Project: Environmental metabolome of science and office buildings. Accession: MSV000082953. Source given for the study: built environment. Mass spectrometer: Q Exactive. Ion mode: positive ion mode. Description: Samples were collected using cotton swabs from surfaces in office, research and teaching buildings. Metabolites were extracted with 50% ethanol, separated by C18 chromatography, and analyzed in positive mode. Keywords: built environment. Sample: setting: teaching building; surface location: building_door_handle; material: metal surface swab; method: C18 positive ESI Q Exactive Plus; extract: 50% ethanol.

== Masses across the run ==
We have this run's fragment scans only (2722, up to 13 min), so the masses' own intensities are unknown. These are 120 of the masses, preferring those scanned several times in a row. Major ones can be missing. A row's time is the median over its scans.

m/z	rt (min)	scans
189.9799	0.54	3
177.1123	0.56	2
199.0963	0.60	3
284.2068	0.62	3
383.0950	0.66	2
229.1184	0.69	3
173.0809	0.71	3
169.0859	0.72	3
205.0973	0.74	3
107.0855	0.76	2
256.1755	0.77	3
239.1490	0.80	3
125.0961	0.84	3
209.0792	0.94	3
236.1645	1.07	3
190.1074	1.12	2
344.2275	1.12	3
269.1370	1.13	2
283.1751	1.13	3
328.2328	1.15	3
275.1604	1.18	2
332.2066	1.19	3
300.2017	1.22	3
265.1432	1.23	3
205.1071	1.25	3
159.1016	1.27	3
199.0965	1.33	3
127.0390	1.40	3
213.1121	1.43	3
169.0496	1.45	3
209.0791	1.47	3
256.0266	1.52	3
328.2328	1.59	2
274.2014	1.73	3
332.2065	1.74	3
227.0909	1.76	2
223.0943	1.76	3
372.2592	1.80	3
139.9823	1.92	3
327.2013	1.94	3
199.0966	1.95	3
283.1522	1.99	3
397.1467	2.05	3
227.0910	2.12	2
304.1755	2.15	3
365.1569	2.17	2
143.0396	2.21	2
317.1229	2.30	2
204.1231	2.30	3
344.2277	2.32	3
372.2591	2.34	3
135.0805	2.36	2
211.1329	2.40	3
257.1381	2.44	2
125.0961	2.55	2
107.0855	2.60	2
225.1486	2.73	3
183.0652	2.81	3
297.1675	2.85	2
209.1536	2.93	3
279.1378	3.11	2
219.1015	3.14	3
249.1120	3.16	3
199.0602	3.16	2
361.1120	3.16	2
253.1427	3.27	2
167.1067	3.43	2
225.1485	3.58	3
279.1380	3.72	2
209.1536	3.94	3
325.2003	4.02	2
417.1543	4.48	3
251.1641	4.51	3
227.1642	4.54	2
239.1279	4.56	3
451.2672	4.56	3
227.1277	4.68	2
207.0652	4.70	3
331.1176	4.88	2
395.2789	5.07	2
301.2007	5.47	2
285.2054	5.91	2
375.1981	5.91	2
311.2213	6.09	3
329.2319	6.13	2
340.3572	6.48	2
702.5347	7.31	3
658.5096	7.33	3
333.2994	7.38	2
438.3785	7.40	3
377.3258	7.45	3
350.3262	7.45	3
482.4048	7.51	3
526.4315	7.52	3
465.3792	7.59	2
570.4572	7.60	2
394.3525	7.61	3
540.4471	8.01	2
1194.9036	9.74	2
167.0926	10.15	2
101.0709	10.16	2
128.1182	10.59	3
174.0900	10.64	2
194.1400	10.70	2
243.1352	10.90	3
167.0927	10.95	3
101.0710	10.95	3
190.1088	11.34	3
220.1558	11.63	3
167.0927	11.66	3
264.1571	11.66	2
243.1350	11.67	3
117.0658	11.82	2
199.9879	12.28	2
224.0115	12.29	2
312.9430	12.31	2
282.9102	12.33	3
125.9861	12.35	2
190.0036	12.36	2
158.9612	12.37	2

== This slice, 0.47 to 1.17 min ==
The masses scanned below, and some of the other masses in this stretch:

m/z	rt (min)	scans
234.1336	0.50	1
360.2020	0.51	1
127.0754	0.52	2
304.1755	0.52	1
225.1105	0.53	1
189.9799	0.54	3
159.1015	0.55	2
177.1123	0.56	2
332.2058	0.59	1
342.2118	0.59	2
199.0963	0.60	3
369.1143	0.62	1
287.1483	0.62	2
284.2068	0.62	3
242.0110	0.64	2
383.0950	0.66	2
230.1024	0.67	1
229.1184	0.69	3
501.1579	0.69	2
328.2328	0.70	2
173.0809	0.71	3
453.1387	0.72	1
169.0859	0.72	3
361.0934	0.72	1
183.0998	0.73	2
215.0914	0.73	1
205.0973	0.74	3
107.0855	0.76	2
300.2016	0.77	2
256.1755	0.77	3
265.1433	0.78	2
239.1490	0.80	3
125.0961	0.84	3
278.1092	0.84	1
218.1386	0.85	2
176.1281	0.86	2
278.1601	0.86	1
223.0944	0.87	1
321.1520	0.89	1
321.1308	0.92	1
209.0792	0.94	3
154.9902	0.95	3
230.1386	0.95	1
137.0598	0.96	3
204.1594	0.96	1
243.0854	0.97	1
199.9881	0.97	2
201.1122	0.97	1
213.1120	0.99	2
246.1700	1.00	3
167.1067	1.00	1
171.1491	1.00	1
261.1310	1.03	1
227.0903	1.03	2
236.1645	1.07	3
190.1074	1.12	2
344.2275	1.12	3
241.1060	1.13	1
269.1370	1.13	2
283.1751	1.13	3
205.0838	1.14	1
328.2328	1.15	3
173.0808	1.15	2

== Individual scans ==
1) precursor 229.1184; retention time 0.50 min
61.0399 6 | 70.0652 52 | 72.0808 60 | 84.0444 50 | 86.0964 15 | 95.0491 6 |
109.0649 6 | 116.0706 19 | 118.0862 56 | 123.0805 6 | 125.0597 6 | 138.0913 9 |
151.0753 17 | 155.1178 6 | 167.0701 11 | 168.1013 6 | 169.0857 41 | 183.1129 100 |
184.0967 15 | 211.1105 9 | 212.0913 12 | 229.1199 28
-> Ion C10H17N2O4+, likely [M+H]+ of C10H16N2O4; structure open. Class: Carboxylic acids and derivatives.
Peak formulas, by exact mass: 70.0652 C4H8N+; 72.0808 C4H10N+; 84.0444 C4H6NO+; 86.0964 C5H12N+; 95.0491 C6H7O+; 109.0649 C7H9O+; 116.0706 C5H10NO2+; 118.0862 C5H12NO2+; 123.0805 C8H11O+; 125.0597 C7H9O2+; 138.0913 C8H12NO+ (loss of C2H5NO3); 151.0753 C9H11O2+ (loss of CH6N2O2); 155.1178 C8H15N2O+ (loss of C2H2O3); 167.0701 C9H11O3+ (loss of CH6N2O); 168.1013 C9H14NO2+ (loss of CH3NO2); 169.0857 C9H13O3+ (loss of CH4N2O); 183.1129 C9H15N2O2+ (loss of CH2O2); 184.0967 C9H14NO3+ (loss of CH3NO); 212.0913 C10H14NO4+ (loss of NH3); 229.1199 C10H17N2O4+ precursor

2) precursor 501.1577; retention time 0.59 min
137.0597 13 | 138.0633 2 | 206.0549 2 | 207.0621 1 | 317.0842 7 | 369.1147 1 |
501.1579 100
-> Tentatively Kelampayoside A, COc1cc(OC2OC(COC3OCC(O)(CO)C3O)C(O)C(O)C2O)cc(OC)c1OC or a related isomer (C20H30O13, [M+Na]+).
Candidates for C20H30O13 [M+Na]+, with the chance of each: Kelampayoside A, COc1cc(OC2OC(COC3OCC(O)(CO)C3O)C(O)C(O)C2O)cc(OC)c1OC, p=0.10; COc1cc(OC2OC(COC3OCC(O)C(O)C3O)C(O)C(O)C2O)cc(OC)c1OC, p=0.05; not listed, p=0.85
Peak formulas, by exact mass: 137.0597 C8H9O2+; 206.0549 C9H11NaO4+•; 207.0621 C9H12NaO4+; 317.0842 C11H18NaO9+; 369.1147 C15H22NaO9+; 501.1579 C20H30NaO13+ precursor

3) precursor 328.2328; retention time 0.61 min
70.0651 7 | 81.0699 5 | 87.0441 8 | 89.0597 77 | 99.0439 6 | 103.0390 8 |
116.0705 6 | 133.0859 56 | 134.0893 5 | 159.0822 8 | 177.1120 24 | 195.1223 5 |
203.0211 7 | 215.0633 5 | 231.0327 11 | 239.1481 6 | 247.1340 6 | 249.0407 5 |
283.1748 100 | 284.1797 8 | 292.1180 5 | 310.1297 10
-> Ion C14H34NO7+, likely [M+NH4]+ of C14H30O7; structure open.
Candidates for C14H30O7 [M+NH4]+, with the chance of each: CCOCCOCCOCCOCCOCCOCCO, p=0.12; CCC(O)COCCOCCOCCOCCOCCO, p=0.03; not listed, p=0.85
Peak formulas, by exact mass: 81.0699 C6H9+; 87.0441 C4H7O2+; 89.0597 C4H9O2+; 99.0439 C5H7O2+; 103.0390 C4H7O3+; 133.0859 C6H13O3+; 177.1120 C8H17O4+; 195.1223 C8H19O5+; 239.1481 C10H23O6+ (loss of C4H11NO); 283.1748 C12H27O7+ (loss of C2H7N)

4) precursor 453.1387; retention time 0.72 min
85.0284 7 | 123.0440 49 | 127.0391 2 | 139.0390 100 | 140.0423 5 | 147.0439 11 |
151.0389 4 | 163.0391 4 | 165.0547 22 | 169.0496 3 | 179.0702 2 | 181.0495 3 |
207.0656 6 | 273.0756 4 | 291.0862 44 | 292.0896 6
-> Tentatively Catechin 7-O-glucopyranoside, OCC1OC(Oc2cc(O)c3c(c2)OC(c2ccc(O)c(O)c2)C(O)C3)C(O)C(O)C1O or a related isomer (C21H24O11, [M+H]+).
Peak formulas, by exact mass: 85.0284 C4H5O2+; 123.0440 C7H7O2+; 139.0390 C7H7O3+; 147.0439 C9H7O2+; 163.0391 C9H7O3+; 165.0547 C9H9O3+; 207.0656 C11H11O4+; 291.0862 C15H15O6+

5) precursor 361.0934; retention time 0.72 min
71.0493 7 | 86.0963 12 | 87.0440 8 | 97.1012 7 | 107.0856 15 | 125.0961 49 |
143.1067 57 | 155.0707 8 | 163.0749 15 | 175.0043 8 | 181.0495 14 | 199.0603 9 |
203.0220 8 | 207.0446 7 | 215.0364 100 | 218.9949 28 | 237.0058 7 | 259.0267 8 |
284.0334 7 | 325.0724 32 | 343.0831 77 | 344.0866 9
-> Mass differences fit H2O to 343.0831, 2 H2O to 325.0724, C6H10O4 to 215.0364. Small ions: 155.0707 C8H11O3+, 143.1067 C8H15O2+, 125.0961 C8H13O+, 107.0856 C8H11+, 97.1012 C7H13+, 87.0440 C4H7O2+, 86.0963 C5H12N+, 71.0493 C4H7O+.

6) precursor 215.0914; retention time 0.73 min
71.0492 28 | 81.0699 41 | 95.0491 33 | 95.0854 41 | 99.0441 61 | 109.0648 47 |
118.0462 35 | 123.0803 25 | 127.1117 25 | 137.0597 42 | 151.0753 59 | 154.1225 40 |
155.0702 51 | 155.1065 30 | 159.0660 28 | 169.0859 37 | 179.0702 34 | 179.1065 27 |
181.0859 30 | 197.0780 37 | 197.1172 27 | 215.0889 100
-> Mass differences fit 2 H2O to 179.0702, CH2O2 to 169.0859, C2H4O2 to 155.0702, CH2O2 + H2O to 151.0753. Small ions: 155.1065 C9H15O2+, 155.0702 C8H11O3+, 127.1117 C8H15O+, 123.0803 C8H11O+, 109.0648 C7H9O+, 99.0441 C5H7O2+, 95.0854 C7H11+, 95.0491 C6H7O+, 81.0699 C6H9+, 71.0492 C4H7O+.

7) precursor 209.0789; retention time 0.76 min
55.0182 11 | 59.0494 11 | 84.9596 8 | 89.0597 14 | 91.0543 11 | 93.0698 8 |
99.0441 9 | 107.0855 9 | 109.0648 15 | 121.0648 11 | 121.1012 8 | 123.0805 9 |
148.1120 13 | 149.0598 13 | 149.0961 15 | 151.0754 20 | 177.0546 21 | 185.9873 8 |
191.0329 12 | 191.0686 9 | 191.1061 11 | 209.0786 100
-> Ion formula probably C9H14NaO4+.
Peak formulas, by exact mass: 55.0182 C3H3O+; 59.0494 C3H7O+; 89.0597 C4H9O2+; 91.0543 C7H7+; 93.0698 C7H9+; 99.0441 C5H7O2+; 107.0855 C8H11+; 109.0648 C7H9O+; 121.0648 C8H9O+; 123.0805 C8H11O+ (loss of CH3NaO3); 149.0598 C9H9O2+; 151.0754 C9H11O2+; 191.0686 C9H12NaO3+ (loss of H2O); 209.0786 C9H14NaO4+ precursor

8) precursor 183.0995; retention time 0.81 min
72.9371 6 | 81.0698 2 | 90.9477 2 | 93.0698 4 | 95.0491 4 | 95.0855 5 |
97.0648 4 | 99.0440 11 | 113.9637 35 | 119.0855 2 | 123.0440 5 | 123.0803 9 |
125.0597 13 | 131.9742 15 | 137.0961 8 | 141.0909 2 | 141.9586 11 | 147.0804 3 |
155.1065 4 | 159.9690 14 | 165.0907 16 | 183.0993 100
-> Ion formula probably C6H11N6O+. This scan alone may not settle the call.

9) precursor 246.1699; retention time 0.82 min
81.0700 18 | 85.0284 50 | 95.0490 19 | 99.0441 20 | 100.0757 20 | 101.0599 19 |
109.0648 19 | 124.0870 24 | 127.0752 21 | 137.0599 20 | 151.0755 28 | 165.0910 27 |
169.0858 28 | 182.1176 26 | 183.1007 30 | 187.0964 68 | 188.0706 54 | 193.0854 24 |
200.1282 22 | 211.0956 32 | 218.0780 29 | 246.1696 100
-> Ion formula probably C12H24NO4+.
Peak formulas, by exact mass: 81.0700 C6H9+; 85.0284 C4H5O2+; 95.0490 C6H7O+; 99.0441 C5H7O2+; 100.0757 C5H10NO+; 101.0599 C5H9O2+; 109.0648 C7H9O+; 127.0752 C7H11O2+; 151.0755 C9H11O2+; 165.0910 C10H13O2+; 169.0858 C9H13O3+; 182.1176 C10H16NO2+; 183.1007 C10H15O3+; 187.0964 C9H15O4+ (loss of C3H9N); 200.1282 C10H18NO3+ (loss of C2H6O); 246.1696 C12H24NO4+ precursor

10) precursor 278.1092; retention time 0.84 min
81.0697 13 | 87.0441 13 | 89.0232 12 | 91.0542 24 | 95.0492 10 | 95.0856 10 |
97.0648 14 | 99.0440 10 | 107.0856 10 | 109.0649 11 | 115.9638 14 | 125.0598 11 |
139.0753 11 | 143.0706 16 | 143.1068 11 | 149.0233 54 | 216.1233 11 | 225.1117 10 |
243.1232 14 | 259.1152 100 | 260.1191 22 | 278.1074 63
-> Small ions: 125.0598 C7H9O2+, 99.0440 C5H7O2+, 97.0648 C6H9O+, 95.0492 C6H7O+, 91.0542 C7H7+, 89.0232 C3H5O3+, 81.0697 C6H9+. Often a marker: 91.0542 (benzyl or tropylium); isomers are possible.

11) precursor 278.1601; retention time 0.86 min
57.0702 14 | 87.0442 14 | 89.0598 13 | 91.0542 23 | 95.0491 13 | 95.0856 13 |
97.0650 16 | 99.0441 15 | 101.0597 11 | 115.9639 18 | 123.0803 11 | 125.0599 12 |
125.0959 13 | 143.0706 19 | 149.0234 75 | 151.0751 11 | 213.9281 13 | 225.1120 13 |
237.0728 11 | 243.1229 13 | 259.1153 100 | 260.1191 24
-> Ion C12H24NO6+, likely [M+NH4]+ of C12H20O6; structure open. This scan alone may not settle the call.
Peak formulas, by exact mass: 57.0702 C4H9+; 87.0442 C4H7O2+; 89.0598 C4H9O2+; 91.0542 C7H7+; 95.0491 C6H7O+; 95.0856 C7H11+; 97.0650 C6H9O+; 99.0441 C5H7O2+; 101.0597 C5H9O2+; 123.0803 C8H11O+; 125.0599 C7H9O2+; 125.0959 C8H13O+; 143.0706 C7H11O3+; 149.0234 C8H5O3+; 151.0751 C9H11O2+; 225.1120 C12H17O4+ (loss of 2 H2O + NH3); 243.1229 C12H19O5+ (loss of H2O + NH3)

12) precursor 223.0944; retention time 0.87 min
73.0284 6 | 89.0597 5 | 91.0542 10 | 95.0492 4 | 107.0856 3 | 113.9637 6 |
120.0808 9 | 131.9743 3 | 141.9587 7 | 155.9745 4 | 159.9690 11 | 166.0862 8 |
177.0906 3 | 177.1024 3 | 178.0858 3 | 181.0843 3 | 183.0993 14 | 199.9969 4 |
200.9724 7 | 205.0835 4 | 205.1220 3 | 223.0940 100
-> Mass differences fit H2O to 205.0835, C2H2O to 181.0843. Small ions: 120.0808 C8H10N+, 107.0856 C8H11+, 95.0492 C6H7O+, 89.0597 C4H9O2+, 73.0284 C3H5O2+. Often a marker: 120.0808 (phenylalanine immonium), 89.0597 (polyethylene glycol unit); isomers are possible.

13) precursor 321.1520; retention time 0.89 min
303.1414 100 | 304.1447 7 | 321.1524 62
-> Ion formula probably C12H26NaO8+.
Peak formulas, by exact mass: 303.1414 C12H24NaO7+ (loss of H2O); 321.1524 C12H26NaO8+ precursor

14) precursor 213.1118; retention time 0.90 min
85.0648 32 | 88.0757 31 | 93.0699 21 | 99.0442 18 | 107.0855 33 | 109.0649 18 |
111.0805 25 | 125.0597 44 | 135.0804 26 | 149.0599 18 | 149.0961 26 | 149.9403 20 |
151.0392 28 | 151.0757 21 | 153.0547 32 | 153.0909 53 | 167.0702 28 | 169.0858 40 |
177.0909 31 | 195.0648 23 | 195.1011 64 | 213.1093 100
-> Mass differences fit H2O to 195.1011, 2 H2O to 177.0909, C2H6O to 167.0702, C2H4O2 to 153.0909. Small ions: 153.0547 C8H9O3+, 151.0757 C9H11O2+, 149.0961 C10H13O+, 135.0804 C9H11O+, 125.0597 C7H9O2+, 111.0805 C7H11O+, 109.0649 C7H9O+, 107.0855 C8H11+, 99.0442 C5H7O2+, 93.0699 C7H9+, 88.0757 C4H10NO+, 85.0648 C5H9O+.

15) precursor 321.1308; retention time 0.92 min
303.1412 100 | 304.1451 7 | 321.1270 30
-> Ion formula probably C15H22NaO6+. This scan alone may not settle the call. Some main peaks are unassigned, so the spectrum may be mixed.

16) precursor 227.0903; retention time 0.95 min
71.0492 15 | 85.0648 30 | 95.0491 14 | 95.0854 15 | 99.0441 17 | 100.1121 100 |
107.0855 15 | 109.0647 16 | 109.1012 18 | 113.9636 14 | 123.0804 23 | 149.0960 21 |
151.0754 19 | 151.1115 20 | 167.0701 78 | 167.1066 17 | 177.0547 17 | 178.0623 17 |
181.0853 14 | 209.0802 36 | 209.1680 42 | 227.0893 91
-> Mass differences fit H2O to 209.0802, CH2O2 to 181.0853, C2H4O2 to 167.0701, C5H8O4 to 95.0491. Small ions: 151.1115 C10H15O+, 149.0960 C10H13O+, 123.0804 C8H11O+, 109.1012 C8H13+, 109.0647 C7H9O+, 107.0855 C8H11+, 99.0441 C5H7O2+, 95.0854 C7H11+, 95.0491 C6H7O+, 85.0648 C5H9O+, 71.0492 C4H7O+.

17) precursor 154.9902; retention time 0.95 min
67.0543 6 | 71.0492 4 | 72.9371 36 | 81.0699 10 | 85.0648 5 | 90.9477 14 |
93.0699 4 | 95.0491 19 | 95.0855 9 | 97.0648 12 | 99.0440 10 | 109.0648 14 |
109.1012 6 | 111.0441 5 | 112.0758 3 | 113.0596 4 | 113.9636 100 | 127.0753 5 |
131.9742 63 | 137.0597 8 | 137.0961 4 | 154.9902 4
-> Probably not a sample metabolite as such: iron adduct ion, FeC4H7N2O+.

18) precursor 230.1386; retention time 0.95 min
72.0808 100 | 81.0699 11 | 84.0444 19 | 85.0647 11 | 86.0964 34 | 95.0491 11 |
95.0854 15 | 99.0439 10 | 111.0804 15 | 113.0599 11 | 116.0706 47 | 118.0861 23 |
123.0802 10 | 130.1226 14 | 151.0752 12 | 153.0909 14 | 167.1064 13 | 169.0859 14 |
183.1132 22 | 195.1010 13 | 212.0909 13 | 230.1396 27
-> Ion C11H20NO4+, likely [M+H]+ of C11H19NO4; structure open. Class: Carboxylic acids and derivatives.
Candidates for C11H19NO4 [M+H]+, with the chance of each: 3-methyl-2-(5-oxohexanoylamino)butanoic acid, CC(=O)CCCC(=O)NC(C(=O)O)C(C)C, p=0.10; not listed, p=0.90
Peak formulas, by exact mass: 72.0808 C4H10N+; 81.0699 C6H9+; 84.0444 C4H6NO+; 85.0647 C5H9O+; 86.0964 C5H12N+; 95.0491 C6H7O+; 95.0854 C7H11+; 99.0439 C5H7O2+; 111.0804 C7H11O+; 113.0599 C6H9O2+; 116.0706 C5H10NO2+; 118.0861 C5H12NO2+; 123.0802 C8H11O+; 130.1226 C7H16NO+; 151.0752 C9H11O2+; 153.0909 C9H13O2+ (loss of C2H7NO2); 167.1064 C10H15O2+ (loss of CH5NO2); 169.0859 C9H13O3+ (loss of C2H7NO); 195.1010 C11H15O3+ (loss of H2O + NH3); 230.1396 C11H20NO4+ precursor

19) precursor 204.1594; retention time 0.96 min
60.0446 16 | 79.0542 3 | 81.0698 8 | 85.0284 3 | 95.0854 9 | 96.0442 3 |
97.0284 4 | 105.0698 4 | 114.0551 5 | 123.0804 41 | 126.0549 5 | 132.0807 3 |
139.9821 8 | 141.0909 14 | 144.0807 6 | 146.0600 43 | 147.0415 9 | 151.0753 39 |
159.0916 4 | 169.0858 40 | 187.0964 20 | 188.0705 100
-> Ion formula probably C10H22NO3+. This scan alone may not settle the call. Some main peaks are unassigned, so the spectrum may be mixed.

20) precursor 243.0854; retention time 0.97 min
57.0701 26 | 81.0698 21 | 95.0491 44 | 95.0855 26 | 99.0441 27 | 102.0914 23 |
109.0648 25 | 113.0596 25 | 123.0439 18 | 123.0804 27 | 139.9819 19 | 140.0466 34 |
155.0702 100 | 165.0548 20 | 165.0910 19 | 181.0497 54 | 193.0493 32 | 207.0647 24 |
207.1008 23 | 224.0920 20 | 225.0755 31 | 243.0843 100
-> Mass differences fit H2O to 225.0755, 2 H2O to 207.0647. Small ions: 155.0702 C8H11O3+, 123.0804 C8H11O+, 123.0439 C7H7O2+, 113.0596 C6H9O2+, 109.0648 C7H9O+, 99.0441 C5H7O2+, 95.0855 C7H11+, 95.0491 C6H7O+, 81.0698 C6H9+, 57.0701 C4H9+.

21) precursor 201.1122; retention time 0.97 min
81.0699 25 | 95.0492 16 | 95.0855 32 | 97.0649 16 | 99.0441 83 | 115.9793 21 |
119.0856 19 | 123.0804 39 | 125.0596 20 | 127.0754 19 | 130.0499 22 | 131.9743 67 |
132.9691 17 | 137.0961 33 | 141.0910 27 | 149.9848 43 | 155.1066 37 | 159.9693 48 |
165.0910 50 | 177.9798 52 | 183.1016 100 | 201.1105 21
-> Ion C10H17O4+, likely [M+H]+ of C10H16O4; structure open.
Candidates for C10H16O4 [M+H]+, with the chance of each: 6,9-dioxo-decanoic acid, CC(=O)CCC(=O)CCCCC(=O)O, p=0.29; not listed, p=0.71
Peak formulas, by exact mass: 81.0699 C6H9+; 95.0492 C6H7O+; 95.0855 C7H11+; 97.0649 C6H9O+; 99.0441 C5H7O2+; 119.0856 C9H11+; 123.0804 C8H11O+ (loss of C2H6O3); 125.0596 C7H9O2+ (loss of C3H8O2); 127.0754 C7H11O2+ (loss of C3H6O2); 137.0961 C9H13O+ (loss of CH2O2 + H2O); 141.0910 C8H13O2+ (loss of C2H4O2); 155.1066 C9H15O2+ (loss of CH2O2); 165.0910 C10H13O2+ (loss of 2 H2O); 183.1016 C10H15O3+ (loss of H2O); 201.1105 C10H17O4+ precursor

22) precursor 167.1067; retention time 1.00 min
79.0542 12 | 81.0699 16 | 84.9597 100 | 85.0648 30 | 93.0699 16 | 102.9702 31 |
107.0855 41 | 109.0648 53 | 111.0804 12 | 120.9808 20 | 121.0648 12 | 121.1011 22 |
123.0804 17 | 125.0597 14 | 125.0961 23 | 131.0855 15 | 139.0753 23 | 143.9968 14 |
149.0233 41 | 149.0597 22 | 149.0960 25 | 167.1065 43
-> Ion C10H15O2+, likely [M+H]+ of C10H14O2; structure open.
Peak formulas, by exact mass: 79.0542 C6H7+ (loss of C4H8O2); 81.0699 C6H9+ (loss of C4H6O2); 85.0648 C5H9O+ (loss of C5H6O); 93.0699 C7H9+ (loss of C3H6O2); 107.0855 C8H11+ (loss of C2H4O2); 109.0648 C7H9O+ (loss of C3H6O); 111.0804 C7H11O+ (loss of C3H4O); 121.0648 C8H9O+ (loss of C2H6O); 121.1011 C9H13+ (loss of CH2O2); 123.0804 C8H11O+ (loss of C2H4O); 125.0597 C7H9O2+ (loss of C3H6); 125.0961 C8H13O+ (loss of C2H2O); 131.0855 C10H11+ (loss of 2 H2O); 139.0753 C8H11O2+ (loss of C2H4); 149.0960 C10H13O+ (loss of H2O); 167.1065 C10H15O2+ precursor

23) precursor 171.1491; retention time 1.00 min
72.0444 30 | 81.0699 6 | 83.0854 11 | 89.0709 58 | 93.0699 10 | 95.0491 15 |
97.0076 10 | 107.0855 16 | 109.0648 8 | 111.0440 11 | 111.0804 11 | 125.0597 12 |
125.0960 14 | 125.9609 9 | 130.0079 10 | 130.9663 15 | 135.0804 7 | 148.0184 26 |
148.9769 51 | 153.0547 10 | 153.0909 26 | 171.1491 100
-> Tentatively 3-Cyclohexyl-1,1-dimethylurea, CN(C)C(=O)NC1CCCCC1 or a related isomer (C9H18N2O, [M+H]+).

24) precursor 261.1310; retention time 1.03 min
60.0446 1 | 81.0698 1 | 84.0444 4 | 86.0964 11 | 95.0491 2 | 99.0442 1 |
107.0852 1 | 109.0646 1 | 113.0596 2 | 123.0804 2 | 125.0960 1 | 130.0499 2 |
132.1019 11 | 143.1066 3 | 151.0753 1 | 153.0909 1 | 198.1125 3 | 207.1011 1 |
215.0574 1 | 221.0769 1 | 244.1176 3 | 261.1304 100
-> Small ions: 132.1019 C6H14NO2+, 125.0960 C8H13O+, 123.0804 C8H11O+, 109.0646 C7H9O+, 107.0852 C8H11+, 95.0491 C6H7O+, 86.0964 C5H12N+, 84.0444 C4H6NO+, 81.0698 C6H9+, 60.0446 C2H6NO+. Often a marker: 86.0964 (leucine or isoleucine immonium), 84.0444 (glutamate or glutamine fragment); isomers are possible.

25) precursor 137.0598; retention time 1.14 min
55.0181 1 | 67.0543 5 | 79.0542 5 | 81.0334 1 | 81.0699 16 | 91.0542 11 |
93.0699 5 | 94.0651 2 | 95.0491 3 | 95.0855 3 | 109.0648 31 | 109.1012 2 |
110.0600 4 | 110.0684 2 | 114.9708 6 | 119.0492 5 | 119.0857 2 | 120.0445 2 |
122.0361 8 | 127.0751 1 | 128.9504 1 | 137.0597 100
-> Composition C8H9O2+; not identified further.
Peak formulas, by exact mass: 55.0181 C3H3O+ (loss of C5H6O); 67.0543 C5H7+ (loss of C3H2O2); 79.0542 C6H7+ (loss of C2H2O2); 81.0334 C5H5O+ (loss of C3H4O); 81.0699 C6H9+ (loss of C2O2); 91.0542 C7H7+ (loss of CH2O2); 93.0699 C7H9+ (loss of CO2); 95.0491 C6H7O+ (loss of C2H2O); 109.0648 C7H9O+ (loss of CO); 119.0492 C8H7O+ (loss of H2O); 122.0361 C7H6O2+•; 137.0597 C8H9O2+ precursor

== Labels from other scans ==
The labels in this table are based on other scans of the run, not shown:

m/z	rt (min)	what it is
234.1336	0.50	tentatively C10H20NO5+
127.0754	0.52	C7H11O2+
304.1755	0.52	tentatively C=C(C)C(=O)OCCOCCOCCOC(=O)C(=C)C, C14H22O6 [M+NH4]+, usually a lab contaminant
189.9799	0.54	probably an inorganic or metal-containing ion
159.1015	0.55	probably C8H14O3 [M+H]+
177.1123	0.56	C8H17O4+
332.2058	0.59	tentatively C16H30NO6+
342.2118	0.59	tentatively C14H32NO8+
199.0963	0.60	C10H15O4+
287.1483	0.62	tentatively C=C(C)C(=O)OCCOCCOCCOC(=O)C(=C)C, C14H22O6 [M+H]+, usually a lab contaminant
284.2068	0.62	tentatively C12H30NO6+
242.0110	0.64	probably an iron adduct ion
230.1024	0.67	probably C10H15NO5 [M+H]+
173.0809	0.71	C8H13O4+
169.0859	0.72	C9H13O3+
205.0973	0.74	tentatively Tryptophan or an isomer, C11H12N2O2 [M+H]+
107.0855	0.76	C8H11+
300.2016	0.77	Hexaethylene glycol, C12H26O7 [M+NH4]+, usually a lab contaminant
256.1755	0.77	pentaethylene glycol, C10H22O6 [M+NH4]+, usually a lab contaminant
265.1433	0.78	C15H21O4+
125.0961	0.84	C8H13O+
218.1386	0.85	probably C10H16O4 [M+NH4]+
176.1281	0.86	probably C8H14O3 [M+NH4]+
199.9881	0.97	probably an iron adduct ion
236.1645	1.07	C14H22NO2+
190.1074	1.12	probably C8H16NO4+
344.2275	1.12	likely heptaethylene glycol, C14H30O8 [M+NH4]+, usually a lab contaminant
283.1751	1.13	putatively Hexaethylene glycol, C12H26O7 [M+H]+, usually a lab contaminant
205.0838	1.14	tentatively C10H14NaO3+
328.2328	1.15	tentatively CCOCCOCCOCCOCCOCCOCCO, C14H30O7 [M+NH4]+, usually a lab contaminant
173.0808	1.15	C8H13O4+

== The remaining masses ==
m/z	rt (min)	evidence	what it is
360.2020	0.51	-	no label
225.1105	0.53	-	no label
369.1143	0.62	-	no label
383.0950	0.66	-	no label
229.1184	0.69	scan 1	probably C10H16N2O4 [M+H]+
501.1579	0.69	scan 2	tentatively Kelampayoside A or an isomer, C20H30O13 [M+Na]+
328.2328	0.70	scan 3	probably C14H30O7 [M+NH4]+
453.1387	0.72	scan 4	tentatively Catechin 7-O-glucopyranoside or an isomer, C21H24O11 [M+H]+
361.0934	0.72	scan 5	no label
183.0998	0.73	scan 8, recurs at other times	tentatively C6H11N6O+ (perhaps background, or a peak's tail)
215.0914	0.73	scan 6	no label
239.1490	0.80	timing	probably [M+H]+ of the molecule that gives 256.1755 (pentaethylene glycol), usually a lab contaminant
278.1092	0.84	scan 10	no label
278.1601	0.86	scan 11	probably C12H20O6 [M+NH4]+
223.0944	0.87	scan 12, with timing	probably [M+Na]+ of the molecule that gives 218.1386 (C10H16O4)
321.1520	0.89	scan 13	tentatively C12H26NaO8+
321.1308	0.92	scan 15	tentatively C15H22NaO6+ (the spectrum may be mixed)
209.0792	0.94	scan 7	tentatively C9H14NaO4+
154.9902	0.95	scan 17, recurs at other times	probably an iron adduct ion (perhaps background, or a peak's tail)
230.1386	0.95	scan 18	probably C11H19NO4 [M+H]+
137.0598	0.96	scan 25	C8H9O2+
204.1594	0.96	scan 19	tentatively C10H22NO3+ (the spectrum may be mixed)
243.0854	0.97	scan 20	no label
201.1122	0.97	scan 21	probably C10H16O4 [M+H]+
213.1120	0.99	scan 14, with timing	probably [M+H-NH3]+ of the molecule that gives 230.1386 (C11H19NO4)
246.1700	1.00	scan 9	tentatively C12H24NO4+
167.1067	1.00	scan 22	probably C10H14O2 [M+H]+
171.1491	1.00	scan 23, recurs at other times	tentatively 3-Cyclohexyl-1,1-dimethylurea or an isomer, C9H18N2O [M+H]+ (perhaps background, or a peak's tail)
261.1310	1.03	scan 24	no label
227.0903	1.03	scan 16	no label
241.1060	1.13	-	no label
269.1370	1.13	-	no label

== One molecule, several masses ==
- At 0.77 min, 2 masses probably come from one molecule, pentaethylene glycol (C10H22O6), usually a lab contaminant: 256.1755 [M+NH4]+ and 239.1490 [M+H]+.
- At 0.85 min, 2 masses probably come from one molecule, C10H16O4: 218.1386 [M+NH4]+ and 223.0944 [M+Na]+.
- At 0.95 min, 2 masses probably come from one molecule, C11H19NO4: 230.1386 [M+H]+ and 213.1120 [M+H-NH3]+.